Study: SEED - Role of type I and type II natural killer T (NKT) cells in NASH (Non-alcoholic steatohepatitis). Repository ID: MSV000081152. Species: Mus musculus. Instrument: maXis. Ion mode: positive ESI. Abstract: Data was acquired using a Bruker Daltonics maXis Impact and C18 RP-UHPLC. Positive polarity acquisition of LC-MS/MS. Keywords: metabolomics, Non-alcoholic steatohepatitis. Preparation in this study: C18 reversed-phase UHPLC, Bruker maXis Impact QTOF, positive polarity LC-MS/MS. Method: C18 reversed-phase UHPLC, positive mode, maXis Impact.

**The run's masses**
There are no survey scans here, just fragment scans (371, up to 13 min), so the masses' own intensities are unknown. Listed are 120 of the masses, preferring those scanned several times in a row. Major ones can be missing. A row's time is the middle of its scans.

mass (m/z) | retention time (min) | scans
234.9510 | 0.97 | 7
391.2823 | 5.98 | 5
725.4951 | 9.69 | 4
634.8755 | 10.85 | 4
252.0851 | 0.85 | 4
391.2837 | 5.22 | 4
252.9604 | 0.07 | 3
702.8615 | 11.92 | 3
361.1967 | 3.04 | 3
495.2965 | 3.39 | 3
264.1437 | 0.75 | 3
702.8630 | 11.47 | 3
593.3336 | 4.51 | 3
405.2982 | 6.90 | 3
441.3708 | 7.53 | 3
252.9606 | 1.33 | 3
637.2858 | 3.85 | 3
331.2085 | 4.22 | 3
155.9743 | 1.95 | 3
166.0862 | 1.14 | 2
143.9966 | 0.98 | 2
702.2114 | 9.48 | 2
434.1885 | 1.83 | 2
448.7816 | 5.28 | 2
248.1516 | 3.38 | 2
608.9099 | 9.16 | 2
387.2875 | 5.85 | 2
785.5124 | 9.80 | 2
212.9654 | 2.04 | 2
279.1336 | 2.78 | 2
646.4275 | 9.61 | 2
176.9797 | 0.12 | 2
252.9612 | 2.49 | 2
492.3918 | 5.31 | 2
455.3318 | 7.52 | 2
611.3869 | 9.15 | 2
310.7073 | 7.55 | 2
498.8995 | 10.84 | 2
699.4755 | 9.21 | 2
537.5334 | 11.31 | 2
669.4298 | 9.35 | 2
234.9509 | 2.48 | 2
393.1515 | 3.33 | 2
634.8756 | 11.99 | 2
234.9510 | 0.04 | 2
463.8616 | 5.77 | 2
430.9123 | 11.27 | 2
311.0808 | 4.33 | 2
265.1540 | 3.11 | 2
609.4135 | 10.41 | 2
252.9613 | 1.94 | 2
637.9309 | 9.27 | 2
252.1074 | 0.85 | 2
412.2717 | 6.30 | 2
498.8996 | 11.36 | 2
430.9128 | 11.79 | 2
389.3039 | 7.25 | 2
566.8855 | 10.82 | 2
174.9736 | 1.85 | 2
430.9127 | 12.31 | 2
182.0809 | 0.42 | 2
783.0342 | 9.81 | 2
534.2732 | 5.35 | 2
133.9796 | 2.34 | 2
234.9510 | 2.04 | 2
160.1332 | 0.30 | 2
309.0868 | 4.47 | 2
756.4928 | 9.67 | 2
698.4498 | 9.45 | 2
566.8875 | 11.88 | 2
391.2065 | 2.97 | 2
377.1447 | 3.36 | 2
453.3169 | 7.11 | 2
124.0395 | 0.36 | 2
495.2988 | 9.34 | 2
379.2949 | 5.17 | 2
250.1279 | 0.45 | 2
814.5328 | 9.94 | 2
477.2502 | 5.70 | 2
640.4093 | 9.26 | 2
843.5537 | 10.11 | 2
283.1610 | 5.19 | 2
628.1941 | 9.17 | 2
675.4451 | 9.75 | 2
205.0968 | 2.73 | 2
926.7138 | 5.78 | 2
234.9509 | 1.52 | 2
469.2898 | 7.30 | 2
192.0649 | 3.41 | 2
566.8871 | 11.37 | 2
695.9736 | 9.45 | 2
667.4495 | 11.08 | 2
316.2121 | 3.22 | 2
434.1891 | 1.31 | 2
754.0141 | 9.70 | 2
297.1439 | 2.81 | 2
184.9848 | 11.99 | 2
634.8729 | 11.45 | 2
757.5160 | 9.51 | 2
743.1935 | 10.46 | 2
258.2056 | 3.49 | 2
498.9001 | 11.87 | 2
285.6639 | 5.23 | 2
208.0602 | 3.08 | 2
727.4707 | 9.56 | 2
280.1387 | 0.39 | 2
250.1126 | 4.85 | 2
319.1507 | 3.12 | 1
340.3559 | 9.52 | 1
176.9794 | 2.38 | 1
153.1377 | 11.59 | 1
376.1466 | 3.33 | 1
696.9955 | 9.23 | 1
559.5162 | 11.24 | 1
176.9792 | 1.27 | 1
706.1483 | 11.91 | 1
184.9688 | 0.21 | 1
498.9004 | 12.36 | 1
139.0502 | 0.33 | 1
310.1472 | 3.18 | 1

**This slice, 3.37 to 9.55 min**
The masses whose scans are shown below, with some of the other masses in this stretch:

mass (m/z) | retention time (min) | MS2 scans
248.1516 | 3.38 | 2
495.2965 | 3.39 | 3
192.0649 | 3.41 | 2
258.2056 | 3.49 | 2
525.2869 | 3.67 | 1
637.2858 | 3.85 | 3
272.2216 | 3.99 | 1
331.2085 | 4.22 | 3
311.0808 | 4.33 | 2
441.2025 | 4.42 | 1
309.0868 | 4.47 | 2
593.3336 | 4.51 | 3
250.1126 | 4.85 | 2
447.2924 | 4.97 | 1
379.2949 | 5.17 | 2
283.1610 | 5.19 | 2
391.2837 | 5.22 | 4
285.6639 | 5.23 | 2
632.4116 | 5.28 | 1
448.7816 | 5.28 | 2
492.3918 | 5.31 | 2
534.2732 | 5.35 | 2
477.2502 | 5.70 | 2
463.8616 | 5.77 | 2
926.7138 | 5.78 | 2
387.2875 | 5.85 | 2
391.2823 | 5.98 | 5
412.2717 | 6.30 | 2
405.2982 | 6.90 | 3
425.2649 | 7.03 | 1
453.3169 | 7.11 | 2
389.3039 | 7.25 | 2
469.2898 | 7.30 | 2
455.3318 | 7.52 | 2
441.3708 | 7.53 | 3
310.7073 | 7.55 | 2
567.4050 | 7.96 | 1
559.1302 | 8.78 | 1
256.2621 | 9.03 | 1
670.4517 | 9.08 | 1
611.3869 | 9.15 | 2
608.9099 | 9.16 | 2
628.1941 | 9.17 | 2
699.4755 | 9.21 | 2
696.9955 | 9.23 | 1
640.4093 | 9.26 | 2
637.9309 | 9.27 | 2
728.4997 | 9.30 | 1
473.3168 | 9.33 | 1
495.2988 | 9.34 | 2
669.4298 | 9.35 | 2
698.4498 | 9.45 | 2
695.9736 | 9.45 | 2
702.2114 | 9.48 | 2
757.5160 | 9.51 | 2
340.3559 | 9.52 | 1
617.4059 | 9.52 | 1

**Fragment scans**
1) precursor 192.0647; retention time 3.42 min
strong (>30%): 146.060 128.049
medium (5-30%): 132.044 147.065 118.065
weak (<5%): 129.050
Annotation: Neutral formula C10H9NO3 ([M+H]+); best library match (2-oxo-2,3-dihydro-1H-indol-3-yl)acetic acid, SMILES O=C(O)CC1C(=O)Nc2ccccc21. Ambiguous: 2-oxo-1,2,3,4-tetrahydroquinoline-4-carboxylic acid (O=C1CC(C(=O)O)c2ccccc2N1) fits too. Class: Organoheterocyclic compounds / Indoles and derivatives.
Assigned peaks: m/z 146.060 C9H8NO+ (loss of CH2O2); m/z 132.044 C8H6NO+ (loss of C2H4O2); m/z 128.049 C9H6N+ (loss of CH2O2 + H2O); m/z 118.065 C8H8N+ (loss of C2H2O3)

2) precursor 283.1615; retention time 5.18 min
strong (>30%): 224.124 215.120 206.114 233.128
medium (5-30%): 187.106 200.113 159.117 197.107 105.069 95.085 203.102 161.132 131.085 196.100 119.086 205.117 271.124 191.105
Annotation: Low-mass fragments fit 95.085 C7H11+.

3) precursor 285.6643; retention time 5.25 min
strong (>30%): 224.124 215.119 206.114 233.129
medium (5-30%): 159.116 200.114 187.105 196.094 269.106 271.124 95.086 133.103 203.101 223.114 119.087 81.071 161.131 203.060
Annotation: Low-mass fragments fit 81.071 C6H9+.

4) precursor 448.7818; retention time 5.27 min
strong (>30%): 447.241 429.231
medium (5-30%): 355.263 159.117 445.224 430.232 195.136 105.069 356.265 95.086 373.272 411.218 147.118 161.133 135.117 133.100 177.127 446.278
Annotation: Low-mass fragments fit 159.117 C12H15+, 135.117 C10H15+, 95.086 C7H11+.

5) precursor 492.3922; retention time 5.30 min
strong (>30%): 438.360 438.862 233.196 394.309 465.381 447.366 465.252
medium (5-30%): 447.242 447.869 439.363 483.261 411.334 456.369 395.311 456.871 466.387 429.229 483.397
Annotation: Precursor loses HCN to 465.381, 2 H2O to 456.369, 3 H2O to 438.360.

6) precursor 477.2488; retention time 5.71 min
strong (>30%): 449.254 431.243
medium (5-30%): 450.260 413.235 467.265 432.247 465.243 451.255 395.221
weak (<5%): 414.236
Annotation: Candidate ion formulas, none certain: C26H37O8+ 0.52. If right, neutral C26H36O8, [M+H]+. Assuming C26H37O8+: fragments: 449.254 C25H37O7+, 431.243 C25H35O6+, 413.235 C25H33O5+, 395.221 C25H31O4+. Precursor loses CO to 449.254, CH2O2 to 431.243, CH2O2 + H2O to 413.235.

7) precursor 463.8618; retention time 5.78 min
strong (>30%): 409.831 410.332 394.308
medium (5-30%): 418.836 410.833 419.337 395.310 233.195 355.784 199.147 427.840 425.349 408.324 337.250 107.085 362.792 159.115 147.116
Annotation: Precursor loses 3 H2O to 409.831. Low-mass fragments fit 107.085 C8H11+.

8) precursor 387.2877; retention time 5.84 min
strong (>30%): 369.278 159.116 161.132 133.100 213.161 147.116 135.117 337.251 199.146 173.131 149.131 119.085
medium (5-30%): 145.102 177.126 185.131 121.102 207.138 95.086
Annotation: Likely COC(=O)CCC(C)C1CCC2C3C(O)C(O)C4CC(O)CCC4(C)C3CCC12C or a close isomer (C25H42O5, [M+H-2H2O]+). Class: Steroids and steroid derivatives.
Possible structures (probability): COC(=O)CCC(C)C1CCC2C3C(O)C(O)C4CC(O)CCC4(C)C3CCC12C as [M+H-2H2O]+ (23%); COC(=O)CCC(C)C1CCC2C3C(O)CC4(O)CC(O)CCC4(C)C3CCC12C as [M+H-2H2O]+ (8%); COC(=O)CCC(C)C1CCC2C3CC(=O)C4CC(O)CCC4(C)C3CCC12C as [M+H-H2O]+ (4%); not listed (65%)
Assigned peaks: m/z 369.278 C25H37O2+ (loss of H2O); m/z 337.251 C24H33O+; m/z 207.138 C13H19O2+; m/z 199.146 C15H19+; m/z 185.131 C14H17+; m/z 177.126 C12H17O+; m/z 173.131 C13H17+; m/z 161.132 C12H17+; m/z 159.116 C12H15+; m/z 149.131 C11H17+; m/z 147.116 C11H15+; m/z 145.102 C11H13+; m/z 135.117 C10H15+; m/z 133.100 C10H13+; m/z 121.102 C9H13+; m/z 119.085 C9H11+; m/z 95.086 C7H11+

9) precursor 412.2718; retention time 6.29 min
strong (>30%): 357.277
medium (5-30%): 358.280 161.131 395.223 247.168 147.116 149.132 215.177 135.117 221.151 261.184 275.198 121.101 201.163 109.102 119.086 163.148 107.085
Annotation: Low-mass fragments fit 149.132 C11H17+, 135.117 C10H15+, 119.086 C9H11+, 109.102 C8H13+.

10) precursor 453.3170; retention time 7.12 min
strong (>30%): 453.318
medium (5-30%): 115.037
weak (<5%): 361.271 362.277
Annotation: Ion C24H46NaO6+, likely [M+Na]+ of C24H46O6; structure open. A better scan would help confirm this.
Assigned peaks: m/z 453.318 precursor; m/z 115.037 C3H8NaO3+

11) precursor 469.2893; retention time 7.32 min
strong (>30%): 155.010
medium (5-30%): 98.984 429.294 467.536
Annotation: A weak lead: LPG O-16:1, C22H45O8P, [M+H]+.
Assigned peaks: m/z 155.010 C3H8O5P+; m/z 98.984 H4O4P+

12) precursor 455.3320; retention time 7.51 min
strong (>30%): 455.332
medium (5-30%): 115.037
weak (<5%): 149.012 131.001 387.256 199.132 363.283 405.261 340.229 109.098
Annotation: Ion C24H48NaO6+, likely [M+Na]+ of C24H48O6; structure open. A better scan would help confirm this.
Assigned peaks: m/z 455.332 precursor; m/z 363.283 C21H40NaO3+ (loss of C3H8O3); m/z 199.132 C11H19O3+; m/z 115.037 C3H8NaO3+

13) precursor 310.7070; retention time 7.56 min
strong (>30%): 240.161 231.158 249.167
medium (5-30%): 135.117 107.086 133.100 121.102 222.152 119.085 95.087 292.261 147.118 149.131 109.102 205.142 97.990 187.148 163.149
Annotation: Low-mass fragments fit 109.102 C8H13+, 107.086 C8H11+.

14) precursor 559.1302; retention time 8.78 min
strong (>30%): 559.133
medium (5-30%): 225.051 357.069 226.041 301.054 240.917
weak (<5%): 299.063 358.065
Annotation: Reads as siloxane background ion. A better scan would help confirm this.

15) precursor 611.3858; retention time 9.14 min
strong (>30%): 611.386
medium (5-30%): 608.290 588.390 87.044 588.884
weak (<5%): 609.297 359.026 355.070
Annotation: Reads as siloxane background ion. A better scan would help confirm this.

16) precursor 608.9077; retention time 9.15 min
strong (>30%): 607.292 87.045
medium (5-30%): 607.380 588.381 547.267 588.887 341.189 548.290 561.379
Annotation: Reads as siloxane background ion. A better scan would help confirm this.

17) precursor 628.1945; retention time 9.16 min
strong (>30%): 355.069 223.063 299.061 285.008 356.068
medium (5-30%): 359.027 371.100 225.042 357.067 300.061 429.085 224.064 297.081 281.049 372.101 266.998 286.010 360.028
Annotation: Reads as siloxane background ion.

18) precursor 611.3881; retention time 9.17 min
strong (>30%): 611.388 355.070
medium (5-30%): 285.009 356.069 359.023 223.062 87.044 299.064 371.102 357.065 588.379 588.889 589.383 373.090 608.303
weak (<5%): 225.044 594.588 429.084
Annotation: Reads as siloxane background ion.

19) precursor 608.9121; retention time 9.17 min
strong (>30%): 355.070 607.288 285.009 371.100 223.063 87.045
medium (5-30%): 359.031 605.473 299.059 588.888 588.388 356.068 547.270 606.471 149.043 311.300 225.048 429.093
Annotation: Reads as siloxane background ion. A better scan would help confirm this.

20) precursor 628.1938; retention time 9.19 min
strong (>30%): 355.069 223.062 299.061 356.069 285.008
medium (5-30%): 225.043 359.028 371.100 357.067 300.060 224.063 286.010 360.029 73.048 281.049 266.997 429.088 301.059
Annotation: Reads as siloxane background ion.

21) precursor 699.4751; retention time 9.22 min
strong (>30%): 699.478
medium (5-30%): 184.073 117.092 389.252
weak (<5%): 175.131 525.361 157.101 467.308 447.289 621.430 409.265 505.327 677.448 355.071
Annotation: Precursor loses C6H6 to 621.430. Low-mass fragments fit 157.101 C12H13+.

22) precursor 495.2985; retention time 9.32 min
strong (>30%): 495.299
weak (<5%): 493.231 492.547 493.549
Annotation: Best ion formula, uncertain: C33H39N2O2+. A better scan would help confirm this.

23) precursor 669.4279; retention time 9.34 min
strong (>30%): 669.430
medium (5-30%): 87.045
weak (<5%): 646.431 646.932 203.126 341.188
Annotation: Best ion formula, uncertain: C40H61O8+. A better scan would help confirm this.
Possible structures for C40H60O8 [M+H]+ (probability): C=C(C)C(=O)OC(COCC(CC)CCCC)COc1ccc2c(OCC(COCC(CC)CCCC)OC(=O)C(=C)C)cccc2c1 (7%); C=C(C)C(=O)OC(COCC(CC)CCCC)COc1ccc2cc(OCC(COCC(CC)CCCC)OC(=O)C(=C)C)ccc2c1 (5%); C=C(C)C(=O)OC(COCC(CC)CCCC)COc1ccc2ccc(OCC(COCC(CC)CCCC)OC(=O)C(=C)C)cc2c1 (5%); C=C(C)C(=O)OC(COCC(CC)CCCC)COc1cccc2c(OCC(COCC(CC)CCCC)OC(=O)C(=C)C)cccc12 (3%); not listed (80%)
Assigned peaks: m/z 669.430 precursor; m/z 341.188 C25H25O+; m/z 203.126 C10H19O4+; m/z 87.045 C4H7O2+

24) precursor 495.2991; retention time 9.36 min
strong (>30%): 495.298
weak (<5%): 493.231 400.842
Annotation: Best ion formula, uncertain: C33H39N2O2+. A better scan would help confirm this.

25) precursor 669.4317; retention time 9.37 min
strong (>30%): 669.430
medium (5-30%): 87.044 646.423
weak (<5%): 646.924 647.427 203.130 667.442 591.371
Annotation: Best ion formula, uncertain: C40H61O8+. A better scan would help confirm this.

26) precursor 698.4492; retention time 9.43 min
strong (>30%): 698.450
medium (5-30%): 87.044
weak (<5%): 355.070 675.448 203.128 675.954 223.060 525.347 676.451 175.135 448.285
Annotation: Reads as siloxane background ion. A better scan would help confirm this.

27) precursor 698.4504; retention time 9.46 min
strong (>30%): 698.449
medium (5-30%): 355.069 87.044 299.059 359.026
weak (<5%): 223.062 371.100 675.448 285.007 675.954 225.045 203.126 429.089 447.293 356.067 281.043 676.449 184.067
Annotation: Reads as siloxane background ion.

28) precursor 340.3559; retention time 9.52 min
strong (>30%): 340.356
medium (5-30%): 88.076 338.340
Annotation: Ion C22H46NO+, likely [M+H]+ of C22H45NO; structure open.
Possible structures for C22H45NO [M+H]+ (probability): 4-octadecylmorpholine, CCCCCCCCCCCCCCCCCCN1CCOCC1 (15%); N-octadecylbutanamide, CCCCCCCCCCCCCCCCCCNC(=O)CCC (4%); not listed (81%)
Assigned peaks: m/z 340.356 precursor; m/z 88.076 C4H10NO+

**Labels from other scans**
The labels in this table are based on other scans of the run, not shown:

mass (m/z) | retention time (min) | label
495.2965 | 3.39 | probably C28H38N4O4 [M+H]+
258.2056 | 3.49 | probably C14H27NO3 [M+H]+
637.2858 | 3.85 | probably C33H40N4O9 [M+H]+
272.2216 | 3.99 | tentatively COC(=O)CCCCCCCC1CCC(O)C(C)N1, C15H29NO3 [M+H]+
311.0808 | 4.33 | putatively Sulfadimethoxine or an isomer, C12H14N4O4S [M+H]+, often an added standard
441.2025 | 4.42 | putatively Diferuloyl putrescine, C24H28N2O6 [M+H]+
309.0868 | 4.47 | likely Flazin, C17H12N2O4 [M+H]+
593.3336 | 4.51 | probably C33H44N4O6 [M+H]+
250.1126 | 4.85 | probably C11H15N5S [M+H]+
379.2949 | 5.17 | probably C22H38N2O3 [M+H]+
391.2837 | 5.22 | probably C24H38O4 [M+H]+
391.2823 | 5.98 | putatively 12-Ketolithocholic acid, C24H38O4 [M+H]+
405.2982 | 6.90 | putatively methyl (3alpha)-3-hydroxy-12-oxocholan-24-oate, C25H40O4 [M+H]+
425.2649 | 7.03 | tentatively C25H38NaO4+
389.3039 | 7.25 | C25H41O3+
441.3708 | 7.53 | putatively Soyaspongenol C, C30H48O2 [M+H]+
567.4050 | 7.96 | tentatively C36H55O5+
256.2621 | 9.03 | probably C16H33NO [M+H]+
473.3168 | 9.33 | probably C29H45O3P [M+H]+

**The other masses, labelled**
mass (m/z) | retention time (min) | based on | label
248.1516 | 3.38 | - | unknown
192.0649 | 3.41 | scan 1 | putatively (2-oxo-2,3-dihydro-1H-indol-3-yl)acetic acid or an isomer, C10H9NO3 [M+H]+
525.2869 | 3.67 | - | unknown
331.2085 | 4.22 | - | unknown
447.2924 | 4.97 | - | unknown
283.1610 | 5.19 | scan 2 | unknown
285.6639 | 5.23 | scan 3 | unknown
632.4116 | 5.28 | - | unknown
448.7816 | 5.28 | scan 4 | unknown
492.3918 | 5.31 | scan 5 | unknown
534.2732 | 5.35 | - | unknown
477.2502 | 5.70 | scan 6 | unknown
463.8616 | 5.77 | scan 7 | unknown
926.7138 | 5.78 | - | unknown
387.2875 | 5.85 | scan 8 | likely COC(=O)CCC(C)C1CCC2C3C(O)C(O)C4CC(O)CCC4(C)C3CCC12C or an isomer, C25H42O5 [M+H-2H2O]+
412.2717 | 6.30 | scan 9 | unknown
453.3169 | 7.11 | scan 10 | probably C24H46O6 [M+Na]+
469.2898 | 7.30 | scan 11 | tentatively LPG O-16:1, C22H45O8P [M+H]+
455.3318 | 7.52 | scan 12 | probably C24H48O6 [M+Na]+
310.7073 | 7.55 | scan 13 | unknown
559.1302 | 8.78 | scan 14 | probably a siloxane background ion
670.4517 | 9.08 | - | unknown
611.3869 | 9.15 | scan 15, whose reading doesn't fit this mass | unknown
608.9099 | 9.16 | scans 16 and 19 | probably a siloxane background ion
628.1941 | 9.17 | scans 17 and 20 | probably a siloxane background ion
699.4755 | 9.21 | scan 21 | unknown
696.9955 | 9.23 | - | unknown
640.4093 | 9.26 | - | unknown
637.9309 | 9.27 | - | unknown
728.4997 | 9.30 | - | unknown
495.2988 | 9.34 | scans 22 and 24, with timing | tentatively C33H39N2O2+, though it may just be [M+Na]+ of the molecule that gives 473.3168 (C29H45O3P)
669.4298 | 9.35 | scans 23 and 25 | tentatively C40H61O8+
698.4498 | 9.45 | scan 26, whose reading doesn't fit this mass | unknown
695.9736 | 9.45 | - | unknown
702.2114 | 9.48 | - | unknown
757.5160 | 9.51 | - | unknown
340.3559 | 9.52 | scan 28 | probably C22H45NO [M+H]+
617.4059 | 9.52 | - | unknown